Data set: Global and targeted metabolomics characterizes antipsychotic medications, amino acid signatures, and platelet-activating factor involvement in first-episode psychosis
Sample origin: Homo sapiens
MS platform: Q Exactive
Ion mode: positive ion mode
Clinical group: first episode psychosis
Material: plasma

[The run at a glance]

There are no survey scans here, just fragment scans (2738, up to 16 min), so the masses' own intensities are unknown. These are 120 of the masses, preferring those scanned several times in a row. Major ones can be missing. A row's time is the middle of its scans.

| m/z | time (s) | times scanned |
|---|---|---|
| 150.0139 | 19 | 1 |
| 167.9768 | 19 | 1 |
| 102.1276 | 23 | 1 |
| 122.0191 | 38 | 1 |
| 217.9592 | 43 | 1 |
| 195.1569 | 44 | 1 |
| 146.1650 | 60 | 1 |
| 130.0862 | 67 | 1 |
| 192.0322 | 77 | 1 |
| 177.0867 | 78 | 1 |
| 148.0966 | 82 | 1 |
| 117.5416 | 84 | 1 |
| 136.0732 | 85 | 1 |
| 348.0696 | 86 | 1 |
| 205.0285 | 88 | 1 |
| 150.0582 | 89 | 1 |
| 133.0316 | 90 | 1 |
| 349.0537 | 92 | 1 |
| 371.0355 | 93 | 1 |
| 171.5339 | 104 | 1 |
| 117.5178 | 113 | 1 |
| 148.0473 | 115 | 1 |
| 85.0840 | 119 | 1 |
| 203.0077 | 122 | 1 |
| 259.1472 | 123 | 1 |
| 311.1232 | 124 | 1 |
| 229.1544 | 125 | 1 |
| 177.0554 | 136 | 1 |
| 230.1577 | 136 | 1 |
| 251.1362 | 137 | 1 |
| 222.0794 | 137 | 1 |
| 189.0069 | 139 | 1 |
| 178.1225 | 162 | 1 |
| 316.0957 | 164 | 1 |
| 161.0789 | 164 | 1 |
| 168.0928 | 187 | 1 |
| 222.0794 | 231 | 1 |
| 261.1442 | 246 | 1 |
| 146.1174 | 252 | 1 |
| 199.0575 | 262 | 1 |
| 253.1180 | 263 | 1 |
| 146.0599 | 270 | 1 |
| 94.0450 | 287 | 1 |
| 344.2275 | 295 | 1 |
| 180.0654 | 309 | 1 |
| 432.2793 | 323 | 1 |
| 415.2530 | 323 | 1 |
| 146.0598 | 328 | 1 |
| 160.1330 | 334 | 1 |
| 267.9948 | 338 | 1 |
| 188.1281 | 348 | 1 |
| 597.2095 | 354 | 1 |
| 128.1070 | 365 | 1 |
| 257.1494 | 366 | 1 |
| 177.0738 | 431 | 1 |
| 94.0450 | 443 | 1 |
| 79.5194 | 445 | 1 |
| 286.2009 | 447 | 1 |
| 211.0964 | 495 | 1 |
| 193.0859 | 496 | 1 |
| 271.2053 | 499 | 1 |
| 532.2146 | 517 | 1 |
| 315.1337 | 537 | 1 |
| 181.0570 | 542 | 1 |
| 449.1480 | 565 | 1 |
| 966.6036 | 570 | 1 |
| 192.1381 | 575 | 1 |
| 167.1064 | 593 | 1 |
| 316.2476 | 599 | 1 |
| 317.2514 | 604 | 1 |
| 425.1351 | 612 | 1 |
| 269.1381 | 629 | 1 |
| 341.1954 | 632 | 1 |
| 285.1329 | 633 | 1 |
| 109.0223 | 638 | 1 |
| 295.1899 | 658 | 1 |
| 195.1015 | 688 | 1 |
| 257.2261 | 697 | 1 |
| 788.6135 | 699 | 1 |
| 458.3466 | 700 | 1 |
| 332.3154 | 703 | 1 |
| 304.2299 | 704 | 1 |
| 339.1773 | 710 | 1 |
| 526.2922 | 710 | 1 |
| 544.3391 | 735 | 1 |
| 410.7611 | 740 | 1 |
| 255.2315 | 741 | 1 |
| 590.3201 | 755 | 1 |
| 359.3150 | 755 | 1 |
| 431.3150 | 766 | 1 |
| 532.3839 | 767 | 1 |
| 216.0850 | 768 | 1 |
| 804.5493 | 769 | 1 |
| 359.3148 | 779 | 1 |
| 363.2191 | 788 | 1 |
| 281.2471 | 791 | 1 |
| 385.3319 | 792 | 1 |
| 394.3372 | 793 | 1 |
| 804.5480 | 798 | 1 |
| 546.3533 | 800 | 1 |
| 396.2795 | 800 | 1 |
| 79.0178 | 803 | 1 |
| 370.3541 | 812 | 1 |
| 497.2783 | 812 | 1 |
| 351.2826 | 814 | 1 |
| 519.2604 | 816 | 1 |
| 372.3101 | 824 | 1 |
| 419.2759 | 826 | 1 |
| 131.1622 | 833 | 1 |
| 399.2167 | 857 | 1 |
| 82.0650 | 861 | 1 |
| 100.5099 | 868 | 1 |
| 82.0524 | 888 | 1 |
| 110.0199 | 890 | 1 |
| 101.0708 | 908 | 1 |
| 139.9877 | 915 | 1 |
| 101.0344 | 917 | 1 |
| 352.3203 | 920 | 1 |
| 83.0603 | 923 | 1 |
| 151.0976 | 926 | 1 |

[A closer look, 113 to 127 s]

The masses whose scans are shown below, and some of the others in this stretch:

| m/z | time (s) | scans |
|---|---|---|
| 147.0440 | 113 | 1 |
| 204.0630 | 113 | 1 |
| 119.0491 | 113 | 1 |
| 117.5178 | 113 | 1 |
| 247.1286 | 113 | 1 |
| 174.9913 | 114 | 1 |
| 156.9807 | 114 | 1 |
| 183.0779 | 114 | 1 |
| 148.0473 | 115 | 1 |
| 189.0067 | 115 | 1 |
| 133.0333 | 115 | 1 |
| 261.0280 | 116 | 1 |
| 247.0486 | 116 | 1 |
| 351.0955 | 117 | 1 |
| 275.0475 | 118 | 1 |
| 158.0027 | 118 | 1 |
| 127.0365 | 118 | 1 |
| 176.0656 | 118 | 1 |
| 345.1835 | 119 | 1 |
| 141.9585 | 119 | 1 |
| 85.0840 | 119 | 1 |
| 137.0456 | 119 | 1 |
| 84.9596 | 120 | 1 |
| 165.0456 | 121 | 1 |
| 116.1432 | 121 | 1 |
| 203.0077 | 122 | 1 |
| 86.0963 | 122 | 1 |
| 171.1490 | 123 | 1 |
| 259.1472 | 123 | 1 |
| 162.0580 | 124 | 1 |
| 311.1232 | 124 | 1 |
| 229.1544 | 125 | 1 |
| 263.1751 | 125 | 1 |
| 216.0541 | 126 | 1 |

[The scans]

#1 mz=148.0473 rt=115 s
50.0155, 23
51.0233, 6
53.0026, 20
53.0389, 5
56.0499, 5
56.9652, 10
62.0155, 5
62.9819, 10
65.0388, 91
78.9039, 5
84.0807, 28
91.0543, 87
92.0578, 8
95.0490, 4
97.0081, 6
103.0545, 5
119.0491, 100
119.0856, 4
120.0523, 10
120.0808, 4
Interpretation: Fragments with one fitting formula: 53.0389 C4H5+, 51.0233 C4H3+.

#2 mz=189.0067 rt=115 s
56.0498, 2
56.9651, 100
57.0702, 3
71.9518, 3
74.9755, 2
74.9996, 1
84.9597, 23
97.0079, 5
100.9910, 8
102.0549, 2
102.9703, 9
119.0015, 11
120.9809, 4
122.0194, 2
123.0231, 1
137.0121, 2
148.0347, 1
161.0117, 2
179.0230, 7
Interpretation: Probably not a sample metabolite as such: calcium adduct ion, CaC5H9O5+.

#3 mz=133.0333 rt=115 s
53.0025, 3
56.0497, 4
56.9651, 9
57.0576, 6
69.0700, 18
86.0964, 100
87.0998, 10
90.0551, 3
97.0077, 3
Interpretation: Fragments with one fitting formula: 69.0700 C5H9+.

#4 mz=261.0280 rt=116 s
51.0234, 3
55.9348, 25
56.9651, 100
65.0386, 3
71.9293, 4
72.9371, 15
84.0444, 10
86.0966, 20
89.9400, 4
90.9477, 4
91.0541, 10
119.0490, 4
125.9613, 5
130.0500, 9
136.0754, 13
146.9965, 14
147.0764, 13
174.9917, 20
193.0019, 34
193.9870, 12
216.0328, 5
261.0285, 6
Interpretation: Fragments with one fitting formula: 130.0500 C5H8NO3+, 84.0444 C4H6NO+.

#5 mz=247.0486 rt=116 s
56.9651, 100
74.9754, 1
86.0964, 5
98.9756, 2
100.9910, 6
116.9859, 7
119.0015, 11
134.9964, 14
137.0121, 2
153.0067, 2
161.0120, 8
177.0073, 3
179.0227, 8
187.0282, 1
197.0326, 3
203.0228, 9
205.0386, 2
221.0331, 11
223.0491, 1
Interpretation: Probably not a sample metabolite as such: calcium adduct ion, CaC8H15O6+.

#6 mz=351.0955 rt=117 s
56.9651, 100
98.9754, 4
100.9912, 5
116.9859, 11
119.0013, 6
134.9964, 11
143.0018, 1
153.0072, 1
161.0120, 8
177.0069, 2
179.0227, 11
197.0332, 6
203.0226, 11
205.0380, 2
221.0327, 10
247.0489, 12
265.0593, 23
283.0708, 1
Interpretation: Probably not a sample metabolite as such: calcium adduct ion, CaC12H23O9+.

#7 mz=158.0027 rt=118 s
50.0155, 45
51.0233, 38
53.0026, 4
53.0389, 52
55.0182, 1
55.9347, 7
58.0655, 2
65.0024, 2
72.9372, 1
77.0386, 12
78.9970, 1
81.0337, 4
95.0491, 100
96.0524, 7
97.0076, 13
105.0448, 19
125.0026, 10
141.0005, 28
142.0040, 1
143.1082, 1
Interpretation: Unknown.

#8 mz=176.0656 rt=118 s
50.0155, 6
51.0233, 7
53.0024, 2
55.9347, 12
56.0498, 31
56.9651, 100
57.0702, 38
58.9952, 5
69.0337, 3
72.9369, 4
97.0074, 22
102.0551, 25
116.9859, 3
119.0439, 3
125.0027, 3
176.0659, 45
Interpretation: Fragments with one fitting formula: 102.0551 C4H8NO2+.

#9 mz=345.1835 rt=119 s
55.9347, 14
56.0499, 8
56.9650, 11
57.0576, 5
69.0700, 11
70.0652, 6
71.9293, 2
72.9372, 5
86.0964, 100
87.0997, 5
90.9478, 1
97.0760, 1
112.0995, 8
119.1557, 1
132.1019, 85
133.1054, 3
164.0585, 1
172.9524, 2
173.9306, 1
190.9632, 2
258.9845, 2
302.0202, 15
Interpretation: Fragments with one fitting formula: 132.1019 C6H14NO2+, 86.0964 C5H12N+, 70.0652 C4H8N+, 69.0700 C5H9+, 56.0499 C3H6N+. Commonly read as 86.0964 (leucine or isoleucine immonium), though other structures fit. Formula candidates: C16H29N2O4S+ 0.45.

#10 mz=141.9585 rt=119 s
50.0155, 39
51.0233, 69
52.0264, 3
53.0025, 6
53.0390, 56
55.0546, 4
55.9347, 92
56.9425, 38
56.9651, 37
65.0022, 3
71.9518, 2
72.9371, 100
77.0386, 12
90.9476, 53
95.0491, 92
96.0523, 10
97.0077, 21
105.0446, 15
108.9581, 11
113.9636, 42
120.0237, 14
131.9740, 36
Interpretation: Probably not a sample metabolite as such: iron adduct ion, FeC3H4NO2+.

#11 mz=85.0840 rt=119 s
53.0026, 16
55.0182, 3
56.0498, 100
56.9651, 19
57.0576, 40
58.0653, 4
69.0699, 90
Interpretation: Likely formula C5H9N ([M+H]+, ion C5H10N+). The selected precursor is its M+1 isotope peak.

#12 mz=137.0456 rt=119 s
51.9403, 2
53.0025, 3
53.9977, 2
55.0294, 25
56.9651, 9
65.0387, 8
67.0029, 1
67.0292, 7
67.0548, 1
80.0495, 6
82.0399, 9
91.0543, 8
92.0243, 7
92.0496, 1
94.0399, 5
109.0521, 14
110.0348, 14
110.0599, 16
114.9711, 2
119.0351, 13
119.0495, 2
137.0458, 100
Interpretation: Likely formula C5H4N4O ([M+H]+, ion C5H5N4O+). Likely class: Imidazopyrimidines.
Ranked candidates for C5H4N4O [M+H]+: Hypoxanthine, Oc1ncnc2nc[nH]c12: 0.28; Allopurinol, Oc1ncnc2n[nH]cc12: 0.18; 8H-purin-2-ol, Oc1ncc2c(n1)=NCN=2: 0.14; 3,4-dihydroimidazo[4,5-b]pyrazin-5-one, O=c1cnc2nc[nH]c2[nH]1: 0.06; 1H-imidazo[4,5-d][1,2,6]oxadiazepine, C1=NOC=Nc2nc[nH]c21: 0.04; not listed: 0.30
Annotated peaks: m/z 137.0458 precursor; m/z 119.0351 C5H3N4+; m/z 110.0348 C4H4N3O+; m/z 94.0399 C4H4N3+; m/z 92.0243 C4H2N3+; m/z 82.0399 C3H4N3+; m/z 67.0292 C3H3N2+; m/z 55.0294 C2H3N2+; m/z 53.9977 C2NO+; m/z 53.0025 C3HO+

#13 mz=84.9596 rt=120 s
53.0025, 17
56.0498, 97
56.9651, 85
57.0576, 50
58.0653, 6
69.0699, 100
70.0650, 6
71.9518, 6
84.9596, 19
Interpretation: Reads as inorganic or metal-containing ion. This scan alone may not settle the call.

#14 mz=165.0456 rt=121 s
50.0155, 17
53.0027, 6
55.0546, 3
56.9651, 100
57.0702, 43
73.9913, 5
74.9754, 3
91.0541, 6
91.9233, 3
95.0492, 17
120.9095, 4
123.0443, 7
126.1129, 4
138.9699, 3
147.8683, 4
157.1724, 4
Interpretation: Fragments with one fitting formula: 91.0541 C7H7+.

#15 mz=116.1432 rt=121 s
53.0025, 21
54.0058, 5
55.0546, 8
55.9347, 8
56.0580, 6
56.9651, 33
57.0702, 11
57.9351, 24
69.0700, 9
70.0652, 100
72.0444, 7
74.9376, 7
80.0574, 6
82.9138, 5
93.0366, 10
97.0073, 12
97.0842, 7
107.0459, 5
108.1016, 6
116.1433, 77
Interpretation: Tentative composition C7H18N+. This scan alone may not settle the call.

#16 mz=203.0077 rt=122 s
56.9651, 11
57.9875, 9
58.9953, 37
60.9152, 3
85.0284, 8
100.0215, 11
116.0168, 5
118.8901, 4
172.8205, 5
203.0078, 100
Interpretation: Reads as inorganic or metal-containing ion. This scan alone may not settle the call.

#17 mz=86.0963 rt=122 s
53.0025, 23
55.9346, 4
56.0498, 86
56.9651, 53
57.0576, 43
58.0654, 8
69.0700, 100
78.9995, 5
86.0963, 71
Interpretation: The ion is C5H12N+.
Annotated peaks: m/z 86.0963 precursor; m/z 69.0700 C5H9+; m/z 58.0654 C3H8N+; m/z 56.0498 C3H6N+

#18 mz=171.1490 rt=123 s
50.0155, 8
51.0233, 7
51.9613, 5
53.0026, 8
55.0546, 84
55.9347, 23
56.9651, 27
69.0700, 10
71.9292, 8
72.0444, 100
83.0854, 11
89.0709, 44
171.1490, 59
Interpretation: Likely formula C9H18N2O ([M+H]+, ion C9H19N2O+).
Ranked candidates for C9H18N2O [M+H]+: 3-Cyclohexyl-1,1-dimethylurea, CN(C)C(=O)NC1CCCCC1: 0.30; N,N,4,4,6-pentamethyl-5,6-dihydro-1,3-oxazin-2-amine, CC1CC(C)(C)N=C(N(C)C)O1: 0.03; not listed: 0.67
Annotated peaks: m/z 171.1490 precursor; m/z 89.0709 C3H9N2O+; m/z 83.0854 C6H11+; m/z 72.0444 C3H6NO+; m/z 69.0700 C5H9+; m/z 55.0546 C4H7+; m/z 53.0026 C3HO+; m/z 51.0233 C4H3+

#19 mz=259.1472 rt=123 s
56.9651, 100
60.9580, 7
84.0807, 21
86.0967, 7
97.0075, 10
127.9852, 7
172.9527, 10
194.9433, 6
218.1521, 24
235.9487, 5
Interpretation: Fragments with one fitting formula: 86.0967 C5H12N+, 84.0807 C5H10N+. Commonly read as 84.0807 (lysine or pipecolate immonium), though other structures fit.

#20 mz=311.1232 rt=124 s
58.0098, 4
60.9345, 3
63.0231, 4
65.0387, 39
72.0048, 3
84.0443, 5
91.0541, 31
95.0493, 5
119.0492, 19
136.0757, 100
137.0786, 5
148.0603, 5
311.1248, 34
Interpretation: Likely tyrosylglutamic acid, NC(Cc1ccc(O)cc1)C(=O)NC(CCC(=O)O)C(=O)O or a close isomer (C14H18N2O6, [M+H]+). Likely class: Carboxylic acids and derivatives.
Annotated peaks: m/z 311.1248 precursor; m/z 148.0603 C5H10NO4+; m/z 136.0757 C8H10NO+; m/z 119.0492 C8H7O+; m/z 95.0493 C6H7O+; m/z 91.0541 C7H7+; m/z 84.0443 C4H6NO+; m/z 65.0387 C5H5+

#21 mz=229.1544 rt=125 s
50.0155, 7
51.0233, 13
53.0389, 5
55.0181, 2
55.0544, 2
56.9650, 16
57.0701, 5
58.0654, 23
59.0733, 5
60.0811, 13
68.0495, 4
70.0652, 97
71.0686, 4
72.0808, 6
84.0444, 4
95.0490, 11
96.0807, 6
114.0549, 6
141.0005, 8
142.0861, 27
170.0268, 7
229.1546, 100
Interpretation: The ion is C11H21N2O3+. Likely class: Carboxylic acids and derivatives.
Annotated peaks: m/z 229.1546 precursor; m/z 142.0861 C7H12NO2+; m/z 114.0549 C5H8NO2+; m/z 96.0807 C6H10N+; m/z 95.0490 C6H7O+; m/z 84.0444 C4H6NO+; m/z 72.0808 C4H10N+; m/z 70.0652 C4H8N+; m/z 68.0495 C4H6N+; m/z 60.0811 C3H10N+; m/z 58.0654 C3H8N+; m/z 57.0701 C4H9+; m/z 53.0389 C4H5+; m/z 51.0233 C4H3+

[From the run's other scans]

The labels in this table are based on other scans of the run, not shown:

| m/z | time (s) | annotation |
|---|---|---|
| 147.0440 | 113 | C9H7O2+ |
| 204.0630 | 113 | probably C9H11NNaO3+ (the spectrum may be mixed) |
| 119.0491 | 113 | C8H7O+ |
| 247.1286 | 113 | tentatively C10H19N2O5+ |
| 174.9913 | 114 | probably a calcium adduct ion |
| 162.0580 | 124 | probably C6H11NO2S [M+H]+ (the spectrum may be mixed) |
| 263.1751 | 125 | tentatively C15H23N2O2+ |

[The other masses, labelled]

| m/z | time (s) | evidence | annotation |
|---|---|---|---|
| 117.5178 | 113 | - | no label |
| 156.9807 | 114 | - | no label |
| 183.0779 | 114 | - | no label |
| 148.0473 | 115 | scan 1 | no label |
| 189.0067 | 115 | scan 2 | probably a calcium adduct ion |
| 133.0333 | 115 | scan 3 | no label |
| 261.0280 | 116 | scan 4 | no label |
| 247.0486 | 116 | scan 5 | probably a calcium adduct ion |
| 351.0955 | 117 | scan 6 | probably a calcium adduct ion |
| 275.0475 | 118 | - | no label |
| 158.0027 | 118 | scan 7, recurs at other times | no label (perhaps background, or a peak's tail) |
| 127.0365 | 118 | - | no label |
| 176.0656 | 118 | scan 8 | no label |
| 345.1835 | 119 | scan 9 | no label |
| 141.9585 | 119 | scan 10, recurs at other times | probably an iron adduct ion (perhaps background, or a peak's tail) |
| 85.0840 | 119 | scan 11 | perhaps an isotope peak of C5H10N+ |
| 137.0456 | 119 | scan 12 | probably C5H4N4O [M+H]+ |
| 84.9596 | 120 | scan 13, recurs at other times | probably an inorganic or metal-containing ion (perhaps background, or a peak's tail) |
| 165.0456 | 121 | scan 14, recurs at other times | no label (perhaps background, or a peak's tail) |
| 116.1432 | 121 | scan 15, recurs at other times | tentatively C7H18N+ (perhaps background, or a peak's tail) |
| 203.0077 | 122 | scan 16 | probably an inorganic or metal-containing ion |
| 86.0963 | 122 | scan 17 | C5H12N+ |
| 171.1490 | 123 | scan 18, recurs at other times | probably C9H18N2O [M+H]+ (perhaps background, or a peak's tail) |
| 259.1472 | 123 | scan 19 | no label |
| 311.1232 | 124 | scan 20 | likely tyrosylglutamic acid or an isomer, C14H18N2O6 [M+H]+ |
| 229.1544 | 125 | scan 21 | C11H21N2O3+ |
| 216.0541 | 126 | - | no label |